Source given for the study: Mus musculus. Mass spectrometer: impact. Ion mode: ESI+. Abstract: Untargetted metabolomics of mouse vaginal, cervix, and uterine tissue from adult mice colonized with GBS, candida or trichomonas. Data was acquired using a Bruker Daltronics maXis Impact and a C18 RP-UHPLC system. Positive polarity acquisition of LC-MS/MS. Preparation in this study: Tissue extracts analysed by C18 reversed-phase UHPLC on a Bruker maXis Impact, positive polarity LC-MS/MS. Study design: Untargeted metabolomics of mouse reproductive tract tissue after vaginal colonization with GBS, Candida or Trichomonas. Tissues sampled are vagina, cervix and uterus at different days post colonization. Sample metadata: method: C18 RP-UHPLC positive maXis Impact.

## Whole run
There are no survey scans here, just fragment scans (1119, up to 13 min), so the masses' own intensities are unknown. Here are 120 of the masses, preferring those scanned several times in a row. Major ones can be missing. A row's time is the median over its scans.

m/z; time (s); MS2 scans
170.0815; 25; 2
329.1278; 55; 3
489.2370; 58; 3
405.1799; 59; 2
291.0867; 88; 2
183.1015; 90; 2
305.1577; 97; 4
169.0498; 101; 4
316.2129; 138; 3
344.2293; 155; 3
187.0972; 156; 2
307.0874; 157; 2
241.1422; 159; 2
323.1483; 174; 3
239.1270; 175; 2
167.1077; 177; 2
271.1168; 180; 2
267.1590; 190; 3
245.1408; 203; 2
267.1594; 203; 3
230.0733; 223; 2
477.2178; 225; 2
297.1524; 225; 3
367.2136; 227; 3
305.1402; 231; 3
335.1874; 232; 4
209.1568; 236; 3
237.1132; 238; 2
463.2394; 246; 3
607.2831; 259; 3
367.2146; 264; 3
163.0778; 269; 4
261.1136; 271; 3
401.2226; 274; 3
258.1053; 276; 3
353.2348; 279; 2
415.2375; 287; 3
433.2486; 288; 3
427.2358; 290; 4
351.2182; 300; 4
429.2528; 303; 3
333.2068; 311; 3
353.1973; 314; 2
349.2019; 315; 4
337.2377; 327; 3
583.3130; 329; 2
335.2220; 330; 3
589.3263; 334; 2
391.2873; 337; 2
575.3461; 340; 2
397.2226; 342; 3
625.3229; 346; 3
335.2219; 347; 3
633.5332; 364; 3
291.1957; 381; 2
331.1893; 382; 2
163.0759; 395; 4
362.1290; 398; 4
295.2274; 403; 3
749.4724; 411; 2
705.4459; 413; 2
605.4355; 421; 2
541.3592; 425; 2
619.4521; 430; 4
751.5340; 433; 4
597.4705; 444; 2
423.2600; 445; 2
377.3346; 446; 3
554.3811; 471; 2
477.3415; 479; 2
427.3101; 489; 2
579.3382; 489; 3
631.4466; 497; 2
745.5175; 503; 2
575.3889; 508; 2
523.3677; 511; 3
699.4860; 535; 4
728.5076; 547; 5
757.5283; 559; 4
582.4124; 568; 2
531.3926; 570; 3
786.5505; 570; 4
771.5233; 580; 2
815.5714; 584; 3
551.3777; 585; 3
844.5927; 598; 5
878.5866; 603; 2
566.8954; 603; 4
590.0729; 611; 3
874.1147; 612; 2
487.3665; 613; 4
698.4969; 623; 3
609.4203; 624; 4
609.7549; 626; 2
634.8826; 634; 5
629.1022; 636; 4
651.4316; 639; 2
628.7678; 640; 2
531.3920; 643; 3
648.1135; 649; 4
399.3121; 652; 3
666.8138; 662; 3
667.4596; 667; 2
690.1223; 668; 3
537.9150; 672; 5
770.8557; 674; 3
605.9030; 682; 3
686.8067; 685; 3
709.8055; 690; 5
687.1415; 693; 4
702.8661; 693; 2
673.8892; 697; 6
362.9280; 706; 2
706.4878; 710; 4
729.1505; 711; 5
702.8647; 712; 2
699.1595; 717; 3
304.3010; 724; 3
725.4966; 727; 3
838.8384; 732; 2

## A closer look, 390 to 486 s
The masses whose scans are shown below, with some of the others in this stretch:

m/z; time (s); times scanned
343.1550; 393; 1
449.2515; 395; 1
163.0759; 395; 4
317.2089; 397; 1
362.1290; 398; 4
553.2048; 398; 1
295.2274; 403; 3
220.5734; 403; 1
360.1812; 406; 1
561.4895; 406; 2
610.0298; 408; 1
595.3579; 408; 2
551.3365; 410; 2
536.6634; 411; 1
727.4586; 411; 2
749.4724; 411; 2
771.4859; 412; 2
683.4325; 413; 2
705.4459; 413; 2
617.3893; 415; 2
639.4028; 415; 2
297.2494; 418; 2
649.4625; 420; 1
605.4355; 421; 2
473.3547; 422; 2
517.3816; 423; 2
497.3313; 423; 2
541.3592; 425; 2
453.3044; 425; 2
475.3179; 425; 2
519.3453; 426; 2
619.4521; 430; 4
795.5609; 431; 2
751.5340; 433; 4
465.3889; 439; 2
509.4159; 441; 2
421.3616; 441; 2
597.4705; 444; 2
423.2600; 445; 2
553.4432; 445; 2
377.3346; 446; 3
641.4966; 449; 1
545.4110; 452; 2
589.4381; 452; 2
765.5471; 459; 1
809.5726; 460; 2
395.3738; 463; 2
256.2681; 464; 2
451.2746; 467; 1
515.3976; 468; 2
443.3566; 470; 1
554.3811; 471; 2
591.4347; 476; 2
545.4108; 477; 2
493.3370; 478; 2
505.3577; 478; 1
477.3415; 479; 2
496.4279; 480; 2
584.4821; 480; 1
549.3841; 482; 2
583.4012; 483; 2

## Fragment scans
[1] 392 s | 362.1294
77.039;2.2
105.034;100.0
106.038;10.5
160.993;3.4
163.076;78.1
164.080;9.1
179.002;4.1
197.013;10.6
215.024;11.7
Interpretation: No confident formula. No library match.

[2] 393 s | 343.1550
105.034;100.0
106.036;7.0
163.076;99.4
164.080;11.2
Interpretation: Assigned ions: 163.076 C10H11O2+, 105.034 C7H5O+. [M+H]+ of C20H22O5; best candidate, uncertain: Di(propylene glycol) dibenzoate, CC(COCC(C)OC(=O)c1ccccc1)OC(=O)c1ccccc1.
Ranked candidates for C20H22O5 [M+H]+:
0.61 Di(propylene glycol) dibenzoate, CC(COCC(C)OC(=O)c1ccccc1)OC(=O)c1ccccc1
0.11 2-(2-benzoyloxypropoxy)propyl benzoate, CC(COC(=O)c1ccccc1)OCC(C)OC(=O)c1ccccc1
0.10 3-(3-benzoyloxypropoxy)propyl benzoate, O=C(OCCCOCCCOC(=O)c1ccccc1)c1ccccc1
0.09 2-(1-benzoyloxypropan-2-yloxy)propyl benzoate, CC(COC(=O)c1ccccc1)OC(C)COC(=O)c1ccccc1
0.09 not listed

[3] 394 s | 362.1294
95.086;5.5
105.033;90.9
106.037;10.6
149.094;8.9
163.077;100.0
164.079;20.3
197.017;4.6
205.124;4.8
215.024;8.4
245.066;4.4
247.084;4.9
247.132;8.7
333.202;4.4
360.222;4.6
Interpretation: By mass alone: 95.086 C7H11+. No confident formula. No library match.

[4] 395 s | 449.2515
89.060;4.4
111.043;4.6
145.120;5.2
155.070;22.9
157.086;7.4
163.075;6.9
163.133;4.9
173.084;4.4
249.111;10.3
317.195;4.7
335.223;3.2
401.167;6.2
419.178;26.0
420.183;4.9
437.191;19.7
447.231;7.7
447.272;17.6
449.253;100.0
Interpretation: By mass alone: 163.133 C8H19O3+, 89.060 C4H9O2+. Possible markers: 89.060 (polyethylene glycol unit). No confident formula. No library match.

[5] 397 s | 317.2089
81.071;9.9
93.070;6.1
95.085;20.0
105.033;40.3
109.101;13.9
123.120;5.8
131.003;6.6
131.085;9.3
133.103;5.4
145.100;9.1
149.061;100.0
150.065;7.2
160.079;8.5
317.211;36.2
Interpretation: Tentative composition C18H30NaO3+. Another ion of the same compound would help confirm this.

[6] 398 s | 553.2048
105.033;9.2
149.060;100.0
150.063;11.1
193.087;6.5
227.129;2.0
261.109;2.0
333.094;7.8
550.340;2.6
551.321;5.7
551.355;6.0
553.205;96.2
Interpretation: Tentative composition C28H34NaO10+.
Ranked candidates for C28H34O10 [M+Na]+:
0.13 bis[2-(2-benzoyloxyethoxy)ethyl] hexanedioate, O=C(CCCCC(=O)OCCOCCOC(=O)c1ccccc1)OCCOCCOC(=O)c1ccccc1
0.87 not listed

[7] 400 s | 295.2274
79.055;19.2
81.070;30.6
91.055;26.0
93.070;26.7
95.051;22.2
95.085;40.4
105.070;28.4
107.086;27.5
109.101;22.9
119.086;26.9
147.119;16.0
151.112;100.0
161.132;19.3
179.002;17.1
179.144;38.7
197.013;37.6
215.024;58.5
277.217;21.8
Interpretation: C18H31O3+; most likely C18H30O3 as [M+H]+. No structure assigned.

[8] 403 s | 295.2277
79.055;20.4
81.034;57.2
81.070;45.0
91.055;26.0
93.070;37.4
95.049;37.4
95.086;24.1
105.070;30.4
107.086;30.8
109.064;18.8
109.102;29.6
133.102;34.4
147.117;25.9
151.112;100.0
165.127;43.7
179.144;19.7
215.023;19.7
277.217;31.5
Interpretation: Probably FA 18:3;O, C18H30O3, as [M+H]+.

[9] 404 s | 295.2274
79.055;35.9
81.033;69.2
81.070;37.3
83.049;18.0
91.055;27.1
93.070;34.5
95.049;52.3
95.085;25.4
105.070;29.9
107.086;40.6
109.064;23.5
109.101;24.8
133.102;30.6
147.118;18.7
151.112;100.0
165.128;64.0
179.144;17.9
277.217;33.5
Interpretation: Neutral losses: H2O to 277.217. Probably FA 18:3;O, C18H30O3, as [M+H]+.

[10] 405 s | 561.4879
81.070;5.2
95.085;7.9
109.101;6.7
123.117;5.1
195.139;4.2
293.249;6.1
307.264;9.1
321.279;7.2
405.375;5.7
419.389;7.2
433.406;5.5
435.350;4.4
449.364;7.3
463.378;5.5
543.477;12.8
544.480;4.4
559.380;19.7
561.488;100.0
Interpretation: Ion formula C36H65O4+; adduct and structure open.

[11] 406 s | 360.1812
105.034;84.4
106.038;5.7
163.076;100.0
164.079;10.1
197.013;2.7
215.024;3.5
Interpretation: [M+NH4]+ of C20H22O5; best candidate, uncertain: Di(propylene glycol) dibenzoate, CC(COCC(C)OC(=O)c1ccccc1)OC(=O)c1ccccc1. Likely class: Benzene and substituted derivatives.
Ranked candidates for C20H22O5 [M+NH4]+:
0.63 Di(propylene glycol) dibenzoate, CC(COCC(C)OC(=O)c1ccccc1)OC(=O)c1ccccc1
0.14 2-(2-benzoyloxypropoxy)propyl benzoate, CC(COC(=O)c1ccccc1)OCC(C)OC(=O)c1ccccc1
0.06 2-(1-benzoyloxypropan-2-yloxy)propyl benzoate, CC(COC(=O)c1ccccc1)OC(C)COC(=O)c1ccccc1
0.04 3-(3-benzoyloxypropoxy)propyl benzoate, O=C(OCCCOCCCOC(=O)c1ccccc1)c1ccccc1
0.13 not listed

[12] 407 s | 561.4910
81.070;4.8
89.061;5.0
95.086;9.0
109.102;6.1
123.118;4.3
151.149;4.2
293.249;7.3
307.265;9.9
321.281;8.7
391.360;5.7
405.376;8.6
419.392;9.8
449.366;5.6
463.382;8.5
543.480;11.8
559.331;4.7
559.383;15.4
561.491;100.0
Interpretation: Ion formula C36H65O4+; adduct and structure open.

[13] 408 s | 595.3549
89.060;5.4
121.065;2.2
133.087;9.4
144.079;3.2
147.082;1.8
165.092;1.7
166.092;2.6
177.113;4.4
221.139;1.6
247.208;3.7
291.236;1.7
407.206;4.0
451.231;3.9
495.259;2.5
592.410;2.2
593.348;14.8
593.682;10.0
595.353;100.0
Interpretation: By mass alone: 133.087 C6H13O3+, 89.060 C4H9O2+. Possible markers: 133.087 (polyethylene glycol unit), 89.060 (polyethylene glycol unit). No confident formula. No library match.

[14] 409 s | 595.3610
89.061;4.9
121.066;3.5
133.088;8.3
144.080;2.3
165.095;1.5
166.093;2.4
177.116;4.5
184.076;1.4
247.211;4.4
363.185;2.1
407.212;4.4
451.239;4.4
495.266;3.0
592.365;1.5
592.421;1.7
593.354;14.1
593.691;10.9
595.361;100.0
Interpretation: By mass alone: 121.066 C8H9O+, 89.061 C4H9O2+. Possible markers: 89.061 (polyethylene glycol unit). No confident formula. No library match.

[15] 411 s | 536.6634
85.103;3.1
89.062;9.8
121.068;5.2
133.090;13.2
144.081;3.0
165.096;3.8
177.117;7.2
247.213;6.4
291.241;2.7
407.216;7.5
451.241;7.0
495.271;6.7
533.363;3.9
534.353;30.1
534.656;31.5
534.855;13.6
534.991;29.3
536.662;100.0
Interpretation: By mass alone: 144.081 C10H10N+, 85.103 C6H13+. No confident formula. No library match.

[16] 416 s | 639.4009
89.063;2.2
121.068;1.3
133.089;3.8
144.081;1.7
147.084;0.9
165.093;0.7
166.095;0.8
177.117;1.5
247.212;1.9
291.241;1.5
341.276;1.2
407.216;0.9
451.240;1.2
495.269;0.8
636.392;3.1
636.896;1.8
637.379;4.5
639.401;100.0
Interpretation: By mass alone: 165.093 C10H13O2+, 144.081 C10H10N+. No confident formula. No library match.

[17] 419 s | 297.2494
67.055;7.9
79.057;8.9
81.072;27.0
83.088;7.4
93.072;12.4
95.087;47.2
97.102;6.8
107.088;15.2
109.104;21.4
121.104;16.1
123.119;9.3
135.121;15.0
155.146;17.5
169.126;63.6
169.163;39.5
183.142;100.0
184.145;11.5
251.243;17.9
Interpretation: By mass alone: 97.102 C7H13+, 67.055 C5H7+. No confident formula. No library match.

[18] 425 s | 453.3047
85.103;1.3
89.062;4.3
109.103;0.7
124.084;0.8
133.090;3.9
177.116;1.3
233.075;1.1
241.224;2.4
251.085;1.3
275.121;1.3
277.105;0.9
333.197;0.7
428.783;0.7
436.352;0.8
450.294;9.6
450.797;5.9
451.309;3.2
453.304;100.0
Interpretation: By mass alone: 85.103 C6H13+. No confident formula. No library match.

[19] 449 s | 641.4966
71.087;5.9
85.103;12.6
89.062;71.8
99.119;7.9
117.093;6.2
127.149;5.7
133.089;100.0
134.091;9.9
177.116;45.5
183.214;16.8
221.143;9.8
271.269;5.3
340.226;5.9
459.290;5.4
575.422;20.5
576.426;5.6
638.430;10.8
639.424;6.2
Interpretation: By mass alone: 127.149 C9H19+, 117.093 C6H13O2+. No confident formula. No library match.

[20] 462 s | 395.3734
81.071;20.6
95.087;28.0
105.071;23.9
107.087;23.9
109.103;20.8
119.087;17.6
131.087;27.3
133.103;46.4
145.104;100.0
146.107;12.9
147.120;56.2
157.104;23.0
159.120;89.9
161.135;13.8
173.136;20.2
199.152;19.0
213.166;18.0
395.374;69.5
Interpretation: By mass alone: 131.087 C10H11+, 107.087 C8H11+, 105.071 C8H9+, 95.087 C7H11+, 81.071 C6H9+. No confident formula. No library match.

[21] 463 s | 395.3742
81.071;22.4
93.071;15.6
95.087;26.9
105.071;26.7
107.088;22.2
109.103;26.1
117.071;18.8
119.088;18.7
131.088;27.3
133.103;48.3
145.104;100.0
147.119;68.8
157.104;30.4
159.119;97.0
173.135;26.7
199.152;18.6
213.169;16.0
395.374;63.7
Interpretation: By mass alone: 147.119 C11H15+, 109.103 C8H13+, 105.071 C8H9+, 95.087 C7H11+, 81.071 C6H9+. No confident formula. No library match.

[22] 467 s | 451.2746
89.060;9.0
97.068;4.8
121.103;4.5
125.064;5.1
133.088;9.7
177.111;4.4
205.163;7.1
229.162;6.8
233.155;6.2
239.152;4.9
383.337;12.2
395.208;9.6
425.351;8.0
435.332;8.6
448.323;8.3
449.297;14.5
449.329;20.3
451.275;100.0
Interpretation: By mass alone: 121.103 C9H13+, 89.060 C4H9O2+. Possible markers: 89.060 (polyethylene glycol unit). No confident formula. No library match.

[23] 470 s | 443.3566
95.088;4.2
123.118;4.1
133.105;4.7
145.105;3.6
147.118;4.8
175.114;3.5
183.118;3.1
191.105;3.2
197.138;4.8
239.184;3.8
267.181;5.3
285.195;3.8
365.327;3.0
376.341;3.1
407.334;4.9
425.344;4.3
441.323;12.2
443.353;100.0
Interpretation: By mass alone: 147.118 C11H15+, 123.118 C9H15+. No confident formula. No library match.

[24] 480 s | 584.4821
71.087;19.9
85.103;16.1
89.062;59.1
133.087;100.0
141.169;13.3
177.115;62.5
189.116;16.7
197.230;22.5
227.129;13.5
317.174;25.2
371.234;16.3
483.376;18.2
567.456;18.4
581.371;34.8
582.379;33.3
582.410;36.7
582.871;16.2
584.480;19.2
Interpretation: Neutral losses: NH3 to 567.456. By mass alone: 133.087 C6H13O3+, 71.087 C5H11+. Possible markers: 133.087 (polyethylene glycol unit). No confident formula. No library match.

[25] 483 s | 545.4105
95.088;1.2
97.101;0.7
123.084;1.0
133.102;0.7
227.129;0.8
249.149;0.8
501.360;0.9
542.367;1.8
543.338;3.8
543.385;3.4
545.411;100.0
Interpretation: By mass alone: 133.102 C10H13+, 97.101 C7H13+. No confident formula. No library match.

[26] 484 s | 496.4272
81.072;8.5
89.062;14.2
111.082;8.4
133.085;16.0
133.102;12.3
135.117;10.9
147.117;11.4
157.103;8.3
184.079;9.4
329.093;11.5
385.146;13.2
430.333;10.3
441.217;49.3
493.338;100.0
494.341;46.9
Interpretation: By mass alone: 157.103 C12H13+, 135.117 C10H15+, 133.102 C10H13+, 111.082 C7H11O+. No confident formula. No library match.

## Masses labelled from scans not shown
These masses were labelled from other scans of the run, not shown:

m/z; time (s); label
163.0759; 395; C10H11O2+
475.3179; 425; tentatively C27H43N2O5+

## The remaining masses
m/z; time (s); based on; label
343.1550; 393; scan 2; tentatively Di(propylene glycol) dibenzoate, C20H22O5 [M+H]+, usually a lab contaminant
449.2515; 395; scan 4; unknown
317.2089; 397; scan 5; tentatively C18H30NaO3+
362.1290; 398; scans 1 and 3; unknown
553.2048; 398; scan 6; tentatively C28H34NaO10+
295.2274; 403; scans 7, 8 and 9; likely FA 18:3;O, C18H30O3 [M+H]+
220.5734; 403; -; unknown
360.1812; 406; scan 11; tentatively Di(propylene glycol) dibenzoate, C20H22O5 [M+NH4]+, usually a lab contaminant
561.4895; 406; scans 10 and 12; C36H65O4+
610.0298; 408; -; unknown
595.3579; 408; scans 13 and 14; unknown
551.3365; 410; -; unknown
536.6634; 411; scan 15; unknown
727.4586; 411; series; probably an ethoxylated polymer, one of a series 44.026 Da apart in neutral mass
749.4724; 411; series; probably an ethoxylated polymer, one of a series 44.026 Da apart in neutral mass
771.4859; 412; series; probably an ethoxylated polymer, one of a series 44.026 Da apart in neutral mass
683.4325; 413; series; probably an ethoxylated polymer, one of a series 44.026 Da apart in neutral mass
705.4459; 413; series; probably an ethoxylated polymer, one of a series 44.026 Da apart in neutral mass
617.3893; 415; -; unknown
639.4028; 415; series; probably an ethoxylated polymer, one of a series 44.026 Da apart in neutral mass
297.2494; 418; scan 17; unknown
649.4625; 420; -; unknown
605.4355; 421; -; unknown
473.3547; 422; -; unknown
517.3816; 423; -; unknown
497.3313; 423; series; probably an ethoxylated polymer, one of a series 44.026 Da apart in neutral mass
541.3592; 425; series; probably an ethoxylated polymer, one of a series 44.026 Da apart in neutral mass
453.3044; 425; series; probably an ethoxylated polymer, one of a series 44.026 Da apart in neutral mass
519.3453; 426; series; probably an ethoxylated polymer, one of a series 44.026 Da apart in neutral mass
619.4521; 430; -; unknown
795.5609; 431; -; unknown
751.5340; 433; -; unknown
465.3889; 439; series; probably an ethoxylated polymer, one of a series 44.026 Da apart in neutral mass
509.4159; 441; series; probably an ethoxylated polymer, one of a series 44.026 Da apart in neutral mass
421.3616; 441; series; probably an ethoxylated polymer, one of a series 44.026 Da apart in neutral mass
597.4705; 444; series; probably an ethoxylated polymer, one of a series 44.026 Da apart in neutral mass
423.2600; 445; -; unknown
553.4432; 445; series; probably an ethoxylated polymer, one of a series 44.026 Da apart in neutral mass
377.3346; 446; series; probably an ethoxylated polymer, one of a series 44.026 Da apart in neutral mass
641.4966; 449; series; probably an ethoxylated polymer, one of a series 44.026 Da apart in neutral mass
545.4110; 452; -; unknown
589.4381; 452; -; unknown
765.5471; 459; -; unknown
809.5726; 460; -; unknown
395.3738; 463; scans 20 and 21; unknown
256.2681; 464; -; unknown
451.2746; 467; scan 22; unknown
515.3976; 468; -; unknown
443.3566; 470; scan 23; unknown
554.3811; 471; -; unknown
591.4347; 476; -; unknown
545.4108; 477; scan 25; unknown
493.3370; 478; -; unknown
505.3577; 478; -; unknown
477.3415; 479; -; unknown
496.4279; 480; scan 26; unknown
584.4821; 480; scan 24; unknown
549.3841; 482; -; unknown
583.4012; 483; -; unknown